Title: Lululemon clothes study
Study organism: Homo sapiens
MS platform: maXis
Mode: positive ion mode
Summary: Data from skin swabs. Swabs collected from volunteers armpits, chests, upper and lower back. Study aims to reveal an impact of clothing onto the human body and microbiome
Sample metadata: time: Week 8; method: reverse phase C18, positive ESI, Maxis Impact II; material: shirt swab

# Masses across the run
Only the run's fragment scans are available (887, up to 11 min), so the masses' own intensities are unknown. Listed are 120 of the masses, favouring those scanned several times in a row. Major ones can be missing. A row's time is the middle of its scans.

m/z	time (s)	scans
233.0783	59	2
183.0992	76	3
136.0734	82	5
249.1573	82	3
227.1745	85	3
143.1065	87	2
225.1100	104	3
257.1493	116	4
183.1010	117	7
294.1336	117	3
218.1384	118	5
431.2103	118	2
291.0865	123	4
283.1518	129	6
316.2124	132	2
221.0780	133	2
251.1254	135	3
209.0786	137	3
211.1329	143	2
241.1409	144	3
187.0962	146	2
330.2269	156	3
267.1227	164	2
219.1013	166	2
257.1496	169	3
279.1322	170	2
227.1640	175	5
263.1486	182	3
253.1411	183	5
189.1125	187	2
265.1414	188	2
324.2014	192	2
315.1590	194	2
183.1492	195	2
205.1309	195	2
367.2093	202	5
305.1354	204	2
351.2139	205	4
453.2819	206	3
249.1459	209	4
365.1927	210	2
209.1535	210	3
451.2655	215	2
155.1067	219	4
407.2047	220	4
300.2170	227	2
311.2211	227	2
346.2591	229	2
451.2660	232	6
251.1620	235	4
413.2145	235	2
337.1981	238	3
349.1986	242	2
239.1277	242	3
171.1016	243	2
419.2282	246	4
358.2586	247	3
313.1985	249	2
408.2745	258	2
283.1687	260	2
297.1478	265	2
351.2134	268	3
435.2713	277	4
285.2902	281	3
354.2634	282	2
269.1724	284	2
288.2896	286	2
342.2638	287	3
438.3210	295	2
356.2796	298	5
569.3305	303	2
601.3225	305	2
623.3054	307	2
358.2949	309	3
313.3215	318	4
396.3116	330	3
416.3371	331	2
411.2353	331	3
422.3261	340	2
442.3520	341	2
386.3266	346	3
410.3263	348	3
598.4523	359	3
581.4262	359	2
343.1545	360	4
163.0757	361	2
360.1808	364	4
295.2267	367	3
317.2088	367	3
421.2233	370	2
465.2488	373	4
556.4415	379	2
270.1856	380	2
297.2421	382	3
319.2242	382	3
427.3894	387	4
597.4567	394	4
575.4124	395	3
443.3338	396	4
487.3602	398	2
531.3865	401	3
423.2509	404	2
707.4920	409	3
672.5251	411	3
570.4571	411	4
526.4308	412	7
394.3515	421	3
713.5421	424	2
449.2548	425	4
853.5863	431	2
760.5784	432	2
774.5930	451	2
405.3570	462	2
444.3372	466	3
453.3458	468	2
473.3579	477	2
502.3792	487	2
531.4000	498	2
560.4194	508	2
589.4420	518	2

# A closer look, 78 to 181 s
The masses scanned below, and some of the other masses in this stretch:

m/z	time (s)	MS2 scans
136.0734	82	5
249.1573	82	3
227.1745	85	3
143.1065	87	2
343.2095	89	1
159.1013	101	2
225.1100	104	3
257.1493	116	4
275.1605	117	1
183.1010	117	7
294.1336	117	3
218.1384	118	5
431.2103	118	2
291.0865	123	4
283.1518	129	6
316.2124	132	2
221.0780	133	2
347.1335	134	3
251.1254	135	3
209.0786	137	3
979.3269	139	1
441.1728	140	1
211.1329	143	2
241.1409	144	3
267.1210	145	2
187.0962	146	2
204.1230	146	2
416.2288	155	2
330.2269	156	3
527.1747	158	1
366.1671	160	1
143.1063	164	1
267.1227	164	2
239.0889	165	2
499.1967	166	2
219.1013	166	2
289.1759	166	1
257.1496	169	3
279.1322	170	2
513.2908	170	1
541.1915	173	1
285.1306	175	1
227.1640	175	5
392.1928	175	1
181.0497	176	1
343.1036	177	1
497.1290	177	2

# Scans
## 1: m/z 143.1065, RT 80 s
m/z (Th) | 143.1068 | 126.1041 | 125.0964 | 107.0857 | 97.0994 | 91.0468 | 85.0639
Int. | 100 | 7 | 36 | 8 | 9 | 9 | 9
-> Likely formula C8H14O2 ([M+H]+, ion C8H15O2+). Likely class: Lactones.
Ranked candidates for C8H14O2 [M+H]+: CCCC1CCCC(=O)O1: 0.24; gamma-Octanolactone, CCCCC1CCC(=O)O1: 0.12; not listed: 0.64

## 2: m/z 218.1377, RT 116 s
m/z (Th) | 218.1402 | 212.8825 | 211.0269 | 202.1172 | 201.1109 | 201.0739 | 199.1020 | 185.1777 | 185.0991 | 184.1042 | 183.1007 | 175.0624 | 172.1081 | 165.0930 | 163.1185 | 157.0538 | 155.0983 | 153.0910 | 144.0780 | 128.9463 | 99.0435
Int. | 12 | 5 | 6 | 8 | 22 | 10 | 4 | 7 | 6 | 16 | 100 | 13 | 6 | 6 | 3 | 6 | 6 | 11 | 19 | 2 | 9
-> Likely formula C10H16O4 ([M+NH4]+, ion C10H20NO4+).
Ranked candidates for C10H16O4 [M+NH4]+: 6,9-dioxo-decanoic acid, CC(=O)CCC(=O)CCCCC(=O)O: 0.22; not listed: 0.78

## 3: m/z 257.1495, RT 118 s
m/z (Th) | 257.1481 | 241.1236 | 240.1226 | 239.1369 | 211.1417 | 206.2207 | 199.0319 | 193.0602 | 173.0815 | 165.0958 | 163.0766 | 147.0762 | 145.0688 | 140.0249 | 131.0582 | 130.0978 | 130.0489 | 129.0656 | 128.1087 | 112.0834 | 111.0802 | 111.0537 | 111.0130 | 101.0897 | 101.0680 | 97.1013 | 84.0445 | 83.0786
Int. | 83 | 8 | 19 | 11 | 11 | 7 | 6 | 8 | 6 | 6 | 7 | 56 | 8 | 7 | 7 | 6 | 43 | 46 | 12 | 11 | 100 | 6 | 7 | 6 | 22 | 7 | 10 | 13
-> The ion is C12H21N2O4+. Likely class: Carboxylic acids and derivatives.

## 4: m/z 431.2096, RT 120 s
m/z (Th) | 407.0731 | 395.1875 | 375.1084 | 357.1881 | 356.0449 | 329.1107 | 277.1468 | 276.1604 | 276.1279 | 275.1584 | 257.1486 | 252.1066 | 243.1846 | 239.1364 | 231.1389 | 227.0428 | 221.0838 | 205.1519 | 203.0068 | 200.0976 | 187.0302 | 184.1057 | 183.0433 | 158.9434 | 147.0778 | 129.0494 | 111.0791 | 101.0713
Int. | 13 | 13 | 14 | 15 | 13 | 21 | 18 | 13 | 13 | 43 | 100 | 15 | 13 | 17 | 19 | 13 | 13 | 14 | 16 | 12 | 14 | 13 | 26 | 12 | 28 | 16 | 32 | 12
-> Losses from the precursor: 2 H2O to 395.1875. By mass alone: 101.0713 C4H9N2O+.

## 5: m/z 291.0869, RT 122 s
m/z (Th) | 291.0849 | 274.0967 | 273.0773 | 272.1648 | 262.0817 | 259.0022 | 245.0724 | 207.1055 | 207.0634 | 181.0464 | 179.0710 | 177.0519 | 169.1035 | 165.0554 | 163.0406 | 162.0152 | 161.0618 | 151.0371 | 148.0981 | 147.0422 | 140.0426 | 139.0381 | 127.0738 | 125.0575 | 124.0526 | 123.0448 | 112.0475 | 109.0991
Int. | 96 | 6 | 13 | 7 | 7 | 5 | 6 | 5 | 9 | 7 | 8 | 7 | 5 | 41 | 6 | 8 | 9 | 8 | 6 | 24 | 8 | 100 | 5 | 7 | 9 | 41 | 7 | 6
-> [M+H]+ of C15H14O6. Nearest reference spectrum epicatechin, Oc1cc(O)c2c(c1)OC(c1ccc(O)c(O)c1)C(O)C2; the fit is partial, so an isomer is as likely. Alternative with the same formula: 3`,4,4`,5,7-Pentahydroxyflavan (Oc1cc(O)c2c(c1)OC(c1ccc(O)c(O)c1)CC2O). Class: Flavonoids.

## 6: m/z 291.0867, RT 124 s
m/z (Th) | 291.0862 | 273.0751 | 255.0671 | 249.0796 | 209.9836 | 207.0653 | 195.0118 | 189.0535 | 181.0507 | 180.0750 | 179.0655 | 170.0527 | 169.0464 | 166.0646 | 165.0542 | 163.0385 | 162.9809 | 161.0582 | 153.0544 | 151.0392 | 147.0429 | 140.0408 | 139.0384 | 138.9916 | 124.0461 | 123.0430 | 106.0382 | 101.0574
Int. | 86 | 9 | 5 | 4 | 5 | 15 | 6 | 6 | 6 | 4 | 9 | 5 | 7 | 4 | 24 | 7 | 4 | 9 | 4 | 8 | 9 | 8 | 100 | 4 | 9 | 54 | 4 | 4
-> [M+H]+ of C15H14O6. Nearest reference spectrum epicatechin, Oc1cc(O)c2c(c1)OC(c1ccc(O)c(O)c1)C(O)C2; the fit is partial, so an isomer is as likely. Alternative with the same formula: 3`,4,4`,5,7-Pentahydroxyflavan (Oc1cc(O)c2c(c1)OC(c1ccc(O)c(O)c1)CC2O). (Phenylpropanoids and polyketides > Flavonoids)

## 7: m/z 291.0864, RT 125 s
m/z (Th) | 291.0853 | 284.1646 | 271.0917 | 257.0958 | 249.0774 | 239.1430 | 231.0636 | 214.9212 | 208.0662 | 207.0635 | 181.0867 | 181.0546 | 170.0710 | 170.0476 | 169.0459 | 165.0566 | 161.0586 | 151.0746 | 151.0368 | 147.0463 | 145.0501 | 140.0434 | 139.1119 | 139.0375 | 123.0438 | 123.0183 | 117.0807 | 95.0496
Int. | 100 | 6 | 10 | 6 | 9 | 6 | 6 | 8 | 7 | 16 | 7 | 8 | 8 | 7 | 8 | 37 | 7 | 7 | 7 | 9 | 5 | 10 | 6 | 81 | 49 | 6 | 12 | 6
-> Likely formula C15H14O6 ([M+H]+, ion C15H15O6+). Likely class: Flavonoids.
Ranked candidates for C15H14O6 [M+H]+: epicatechin, Oc1cc(O)c2c(c1)OC(c1ccc(O)c(O)c1)C(O)C2: 0.32; O=C1C=CC(C2Oc3cc(O)cc(O)c3CC2O)CC1=O: 0.10; 2-(2,3-dihydroxyphenyl)-3,4-dihydro-2H-chromene-3,5,7-triol, Oc1cc(O)c2c(c1)OC(c1cccc(O)c1O)C(O)C2: 0.10; Oc1cc(C2Oc3cccc(O)c3CC2O)cc(O)c1O: 0.05; not listed: 0.43

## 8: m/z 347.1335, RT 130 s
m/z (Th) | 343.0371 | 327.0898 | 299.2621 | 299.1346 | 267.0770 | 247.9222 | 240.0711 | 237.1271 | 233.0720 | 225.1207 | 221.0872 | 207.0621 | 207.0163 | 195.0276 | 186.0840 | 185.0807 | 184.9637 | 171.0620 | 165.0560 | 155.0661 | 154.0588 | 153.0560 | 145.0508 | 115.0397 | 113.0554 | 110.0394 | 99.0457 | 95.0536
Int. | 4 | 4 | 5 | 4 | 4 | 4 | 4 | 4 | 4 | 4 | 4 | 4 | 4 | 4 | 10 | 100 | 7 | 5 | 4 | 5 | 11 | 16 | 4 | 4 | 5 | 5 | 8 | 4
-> Likely formula C15H22O9 ([M+H]+, ion C15H23O9+).

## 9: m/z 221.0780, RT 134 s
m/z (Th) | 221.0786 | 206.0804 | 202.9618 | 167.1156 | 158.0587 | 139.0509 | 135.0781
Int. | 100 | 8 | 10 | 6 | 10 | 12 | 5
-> The ion is C10H14NaO4+. This ion alone may not settle the call.

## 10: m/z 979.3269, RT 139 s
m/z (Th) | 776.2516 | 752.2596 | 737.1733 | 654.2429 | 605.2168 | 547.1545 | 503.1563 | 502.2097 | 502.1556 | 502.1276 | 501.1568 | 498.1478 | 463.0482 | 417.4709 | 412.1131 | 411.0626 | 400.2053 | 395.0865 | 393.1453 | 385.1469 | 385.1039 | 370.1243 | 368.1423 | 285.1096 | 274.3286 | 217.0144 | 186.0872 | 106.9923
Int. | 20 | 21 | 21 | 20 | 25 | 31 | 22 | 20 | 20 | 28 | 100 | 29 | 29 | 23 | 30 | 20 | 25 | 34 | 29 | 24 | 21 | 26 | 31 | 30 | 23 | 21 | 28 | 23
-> The ion is C40H60NaO26+. A better scan would help confirm this.

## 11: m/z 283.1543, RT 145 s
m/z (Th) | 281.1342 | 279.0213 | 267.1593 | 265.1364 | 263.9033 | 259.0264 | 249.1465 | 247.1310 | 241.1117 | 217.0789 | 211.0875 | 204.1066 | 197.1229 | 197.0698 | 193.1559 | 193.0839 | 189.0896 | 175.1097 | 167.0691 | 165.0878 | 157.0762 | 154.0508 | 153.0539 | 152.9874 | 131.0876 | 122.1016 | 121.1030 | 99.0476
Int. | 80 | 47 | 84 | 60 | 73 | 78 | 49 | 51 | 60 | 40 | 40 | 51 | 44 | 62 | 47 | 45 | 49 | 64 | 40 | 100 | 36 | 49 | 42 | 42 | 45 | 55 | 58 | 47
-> Losses from the precursor: C6H10O5 to 121.1030. By mass alone: 121.1030 C9H13+.

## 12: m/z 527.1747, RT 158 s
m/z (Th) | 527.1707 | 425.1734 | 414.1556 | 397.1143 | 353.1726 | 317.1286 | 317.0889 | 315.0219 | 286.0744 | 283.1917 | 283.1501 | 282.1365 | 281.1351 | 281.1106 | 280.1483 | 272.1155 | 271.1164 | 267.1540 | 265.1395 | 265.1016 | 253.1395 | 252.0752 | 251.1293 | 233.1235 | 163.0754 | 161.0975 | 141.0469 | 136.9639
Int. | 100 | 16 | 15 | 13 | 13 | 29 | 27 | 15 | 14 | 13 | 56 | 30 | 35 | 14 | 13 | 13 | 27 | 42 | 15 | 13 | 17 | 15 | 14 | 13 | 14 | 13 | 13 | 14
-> Tentative composition C24H31O13+. A better scan would help confirm this.

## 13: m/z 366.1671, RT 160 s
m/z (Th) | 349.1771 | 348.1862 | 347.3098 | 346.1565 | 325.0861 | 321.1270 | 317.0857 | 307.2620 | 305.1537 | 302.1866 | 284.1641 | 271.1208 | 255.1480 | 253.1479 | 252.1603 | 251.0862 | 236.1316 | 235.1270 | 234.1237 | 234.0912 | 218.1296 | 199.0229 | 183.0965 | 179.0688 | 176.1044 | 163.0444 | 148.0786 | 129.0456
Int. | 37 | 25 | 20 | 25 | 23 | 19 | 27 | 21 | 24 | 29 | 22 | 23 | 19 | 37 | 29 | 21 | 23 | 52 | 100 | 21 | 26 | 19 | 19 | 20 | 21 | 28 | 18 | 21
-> Losses from the precursor: C5H8O4 to 234.1237.

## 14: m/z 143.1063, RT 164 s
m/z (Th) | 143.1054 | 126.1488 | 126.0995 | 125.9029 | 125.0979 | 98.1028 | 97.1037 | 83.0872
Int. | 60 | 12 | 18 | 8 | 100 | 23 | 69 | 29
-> Likely formula C8H14O2 ([M+H]+, ion C8H15O2+). A better scan would help confirm this.
Ranked candidates for C8H14O2 [M+H]+: CCCC1CCCC(=O)O1: 0.29; 3-methyl-4-(2-methylpropyl)oxetan-2-one, CC(C)CC1OC(=O)C1C: 0.07; gamma-Octanolactone, CCCCC1CCC(=O)O1: 0.05; not listed: 0.59

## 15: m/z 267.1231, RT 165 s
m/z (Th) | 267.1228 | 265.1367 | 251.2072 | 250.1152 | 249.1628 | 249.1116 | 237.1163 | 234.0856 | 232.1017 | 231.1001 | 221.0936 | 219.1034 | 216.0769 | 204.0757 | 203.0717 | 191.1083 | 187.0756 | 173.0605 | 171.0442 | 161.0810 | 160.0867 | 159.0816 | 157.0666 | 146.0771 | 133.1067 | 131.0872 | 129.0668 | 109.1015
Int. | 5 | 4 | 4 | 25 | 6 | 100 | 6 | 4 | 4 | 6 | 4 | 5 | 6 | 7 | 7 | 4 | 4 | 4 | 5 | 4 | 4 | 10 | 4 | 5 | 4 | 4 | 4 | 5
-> Likely formula C14H18O5 ([M+H]+, ion C14H19O5+).

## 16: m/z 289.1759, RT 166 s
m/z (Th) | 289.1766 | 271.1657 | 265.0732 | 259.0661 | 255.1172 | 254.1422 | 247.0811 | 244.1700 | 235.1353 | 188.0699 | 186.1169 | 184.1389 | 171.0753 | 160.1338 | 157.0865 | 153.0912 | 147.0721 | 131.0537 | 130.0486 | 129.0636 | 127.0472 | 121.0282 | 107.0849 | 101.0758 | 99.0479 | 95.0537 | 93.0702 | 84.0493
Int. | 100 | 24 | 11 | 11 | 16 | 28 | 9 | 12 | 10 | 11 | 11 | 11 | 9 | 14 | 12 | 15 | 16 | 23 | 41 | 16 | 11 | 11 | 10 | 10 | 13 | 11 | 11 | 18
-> Losses from the precursor: H2O to 271.1657, C5H7NO3 to 160.1338. Tentative composition C13H25N2O5+. A better scan would help confirm this.

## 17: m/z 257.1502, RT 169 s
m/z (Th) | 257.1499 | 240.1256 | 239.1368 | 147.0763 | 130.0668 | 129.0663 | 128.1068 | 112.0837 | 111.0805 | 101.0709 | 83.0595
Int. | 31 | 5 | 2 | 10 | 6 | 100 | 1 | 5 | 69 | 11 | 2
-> The ion is C12H21N2O4+. Likely class: Carboxylic acids and derivatives.

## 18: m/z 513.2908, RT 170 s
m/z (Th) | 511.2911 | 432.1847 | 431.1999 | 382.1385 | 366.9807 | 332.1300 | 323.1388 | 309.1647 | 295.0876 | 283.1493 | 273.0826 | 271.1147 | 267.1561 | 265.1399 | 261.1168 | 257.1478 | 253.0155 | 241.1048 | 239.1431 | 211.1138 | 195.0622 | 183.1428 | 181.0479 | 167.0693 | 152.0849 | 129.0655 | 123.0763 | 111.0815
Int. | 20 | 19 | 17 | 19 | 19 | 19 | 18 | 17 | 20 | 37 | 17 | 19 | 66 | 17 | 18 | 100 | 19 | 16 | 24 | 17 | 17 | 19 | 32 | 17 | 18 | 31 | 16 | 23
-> The ion is C24H41N4O8+. A better scan would help confirm this.

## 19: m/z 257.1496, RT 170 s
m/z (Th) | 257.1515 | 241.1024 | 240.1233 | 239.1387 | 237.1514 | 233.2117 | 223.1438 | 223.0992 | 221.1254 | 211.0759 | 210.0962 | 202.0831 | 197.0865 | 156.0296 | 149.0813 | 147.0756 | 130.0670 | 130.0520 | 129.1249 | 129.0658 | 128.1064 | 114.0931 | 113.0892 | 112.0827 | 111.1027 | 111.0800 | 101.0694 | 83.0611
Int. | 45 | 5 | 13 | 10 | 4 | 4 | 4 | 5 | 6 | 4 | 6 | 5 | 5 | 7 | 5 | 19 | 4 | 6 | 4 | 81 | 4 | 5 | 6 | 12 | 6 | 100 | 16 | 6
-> The ion is C12H21N2O4+. Likely class: Carboxylic acids and derivatives.

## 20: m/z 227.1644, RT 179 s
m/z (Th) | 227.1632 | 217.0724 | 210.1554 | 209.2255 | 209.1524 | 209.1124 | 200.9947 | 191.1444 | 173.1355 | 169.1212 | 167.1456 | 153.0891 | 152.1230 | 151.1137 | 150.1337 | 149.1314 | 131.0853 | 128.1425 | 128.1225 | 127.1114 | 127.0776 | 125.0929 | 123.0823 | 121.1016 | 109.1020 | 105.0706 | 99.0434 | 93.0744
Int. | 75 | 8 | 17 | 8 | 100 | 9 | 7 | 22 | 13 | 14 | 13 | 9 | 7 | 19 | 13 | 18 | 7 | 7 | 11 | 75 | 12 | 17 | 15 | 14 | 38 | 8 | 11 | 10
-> Likely formula C13H22O3 ([M+H]+, ion C13H23O3+).

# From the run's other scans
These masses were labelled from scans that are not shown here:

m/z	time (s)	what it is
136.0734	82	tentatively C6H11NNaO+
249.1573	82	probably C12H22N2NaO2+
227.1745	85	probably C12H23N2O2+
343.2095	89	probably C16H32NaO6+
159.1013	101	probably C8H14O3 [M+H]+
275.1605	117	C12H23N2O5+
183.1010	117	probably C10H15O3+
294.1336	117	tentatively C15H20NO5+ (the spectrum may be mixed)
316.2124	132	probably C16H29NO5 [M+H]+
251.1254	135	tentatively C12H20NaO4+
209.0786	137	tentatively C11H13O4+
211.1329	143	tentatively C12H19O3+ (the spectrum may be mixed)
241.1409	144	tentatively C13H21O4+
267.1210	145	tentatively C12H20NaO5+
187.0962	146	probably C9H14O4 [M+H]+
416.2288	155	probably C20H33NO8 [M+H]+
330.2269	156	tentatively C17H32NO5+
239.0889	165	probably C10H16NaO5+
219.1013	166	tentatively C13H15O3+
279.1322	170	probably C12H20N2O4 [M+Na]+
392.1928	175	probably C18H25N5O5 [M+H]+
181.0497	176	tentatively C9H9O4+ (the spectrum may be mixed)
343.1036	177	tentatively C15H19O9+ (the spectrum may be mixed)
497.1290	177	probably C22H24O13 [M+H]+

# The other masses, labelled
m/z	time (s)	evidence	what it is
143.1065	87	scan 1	probably C8H14O2 [M+H]+
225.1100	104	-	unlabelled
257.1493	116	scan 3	C12H21N2O4+
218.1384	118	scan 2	probably C10H16O4 [M+NH4]+
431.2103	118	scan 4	unlabelled
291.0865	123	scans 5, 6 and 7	tentatively epicatechin or an isomer, C15H14O6 [M+H]+
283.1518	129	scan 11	unlabelled
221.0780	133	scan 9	probably C10H14NaO4+
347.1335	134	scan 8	probably C15H22O9 [M+H]+
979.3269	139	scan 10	probably C40H60NaO26+
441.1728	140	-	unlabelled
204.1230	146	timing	probably [M+NH4]+ of the molecule that gives 187.0962 (C9H14O4)
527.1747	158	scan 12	tentatively C24H31O13+
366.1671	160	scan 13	unlabelled
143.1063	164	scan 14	probably C8H14O2 [M+H]+
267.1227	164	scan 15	probably C14H18O5 [M+H]+
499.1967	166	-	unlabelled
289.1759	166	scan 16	tentatively C13H25N2O5+
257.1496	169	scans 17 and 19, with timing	probably [M+H]+ of the molecule that gives 279.1322 (C12H20N2O4)
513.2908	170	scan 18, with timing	probably [2M+H]+ of the molecule that gives 279.1322 (C12H20N2O4)
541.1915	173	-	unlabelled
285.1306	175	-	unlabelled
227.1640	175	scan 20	probably C13H22O3 [M+H]+

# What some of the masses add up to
- At 146 s, 2 masses probably come from one molecule, C9H14O4: 187.0962 [M+H]+ and 204.1230 [M+NH4]+.
- At 170 s, 3 masses probably come from one molecule, C12H20N2O4: 279.1322 [M+Na]+, 257.1496 [M+H]+ and 513.2908 [2M+H]+.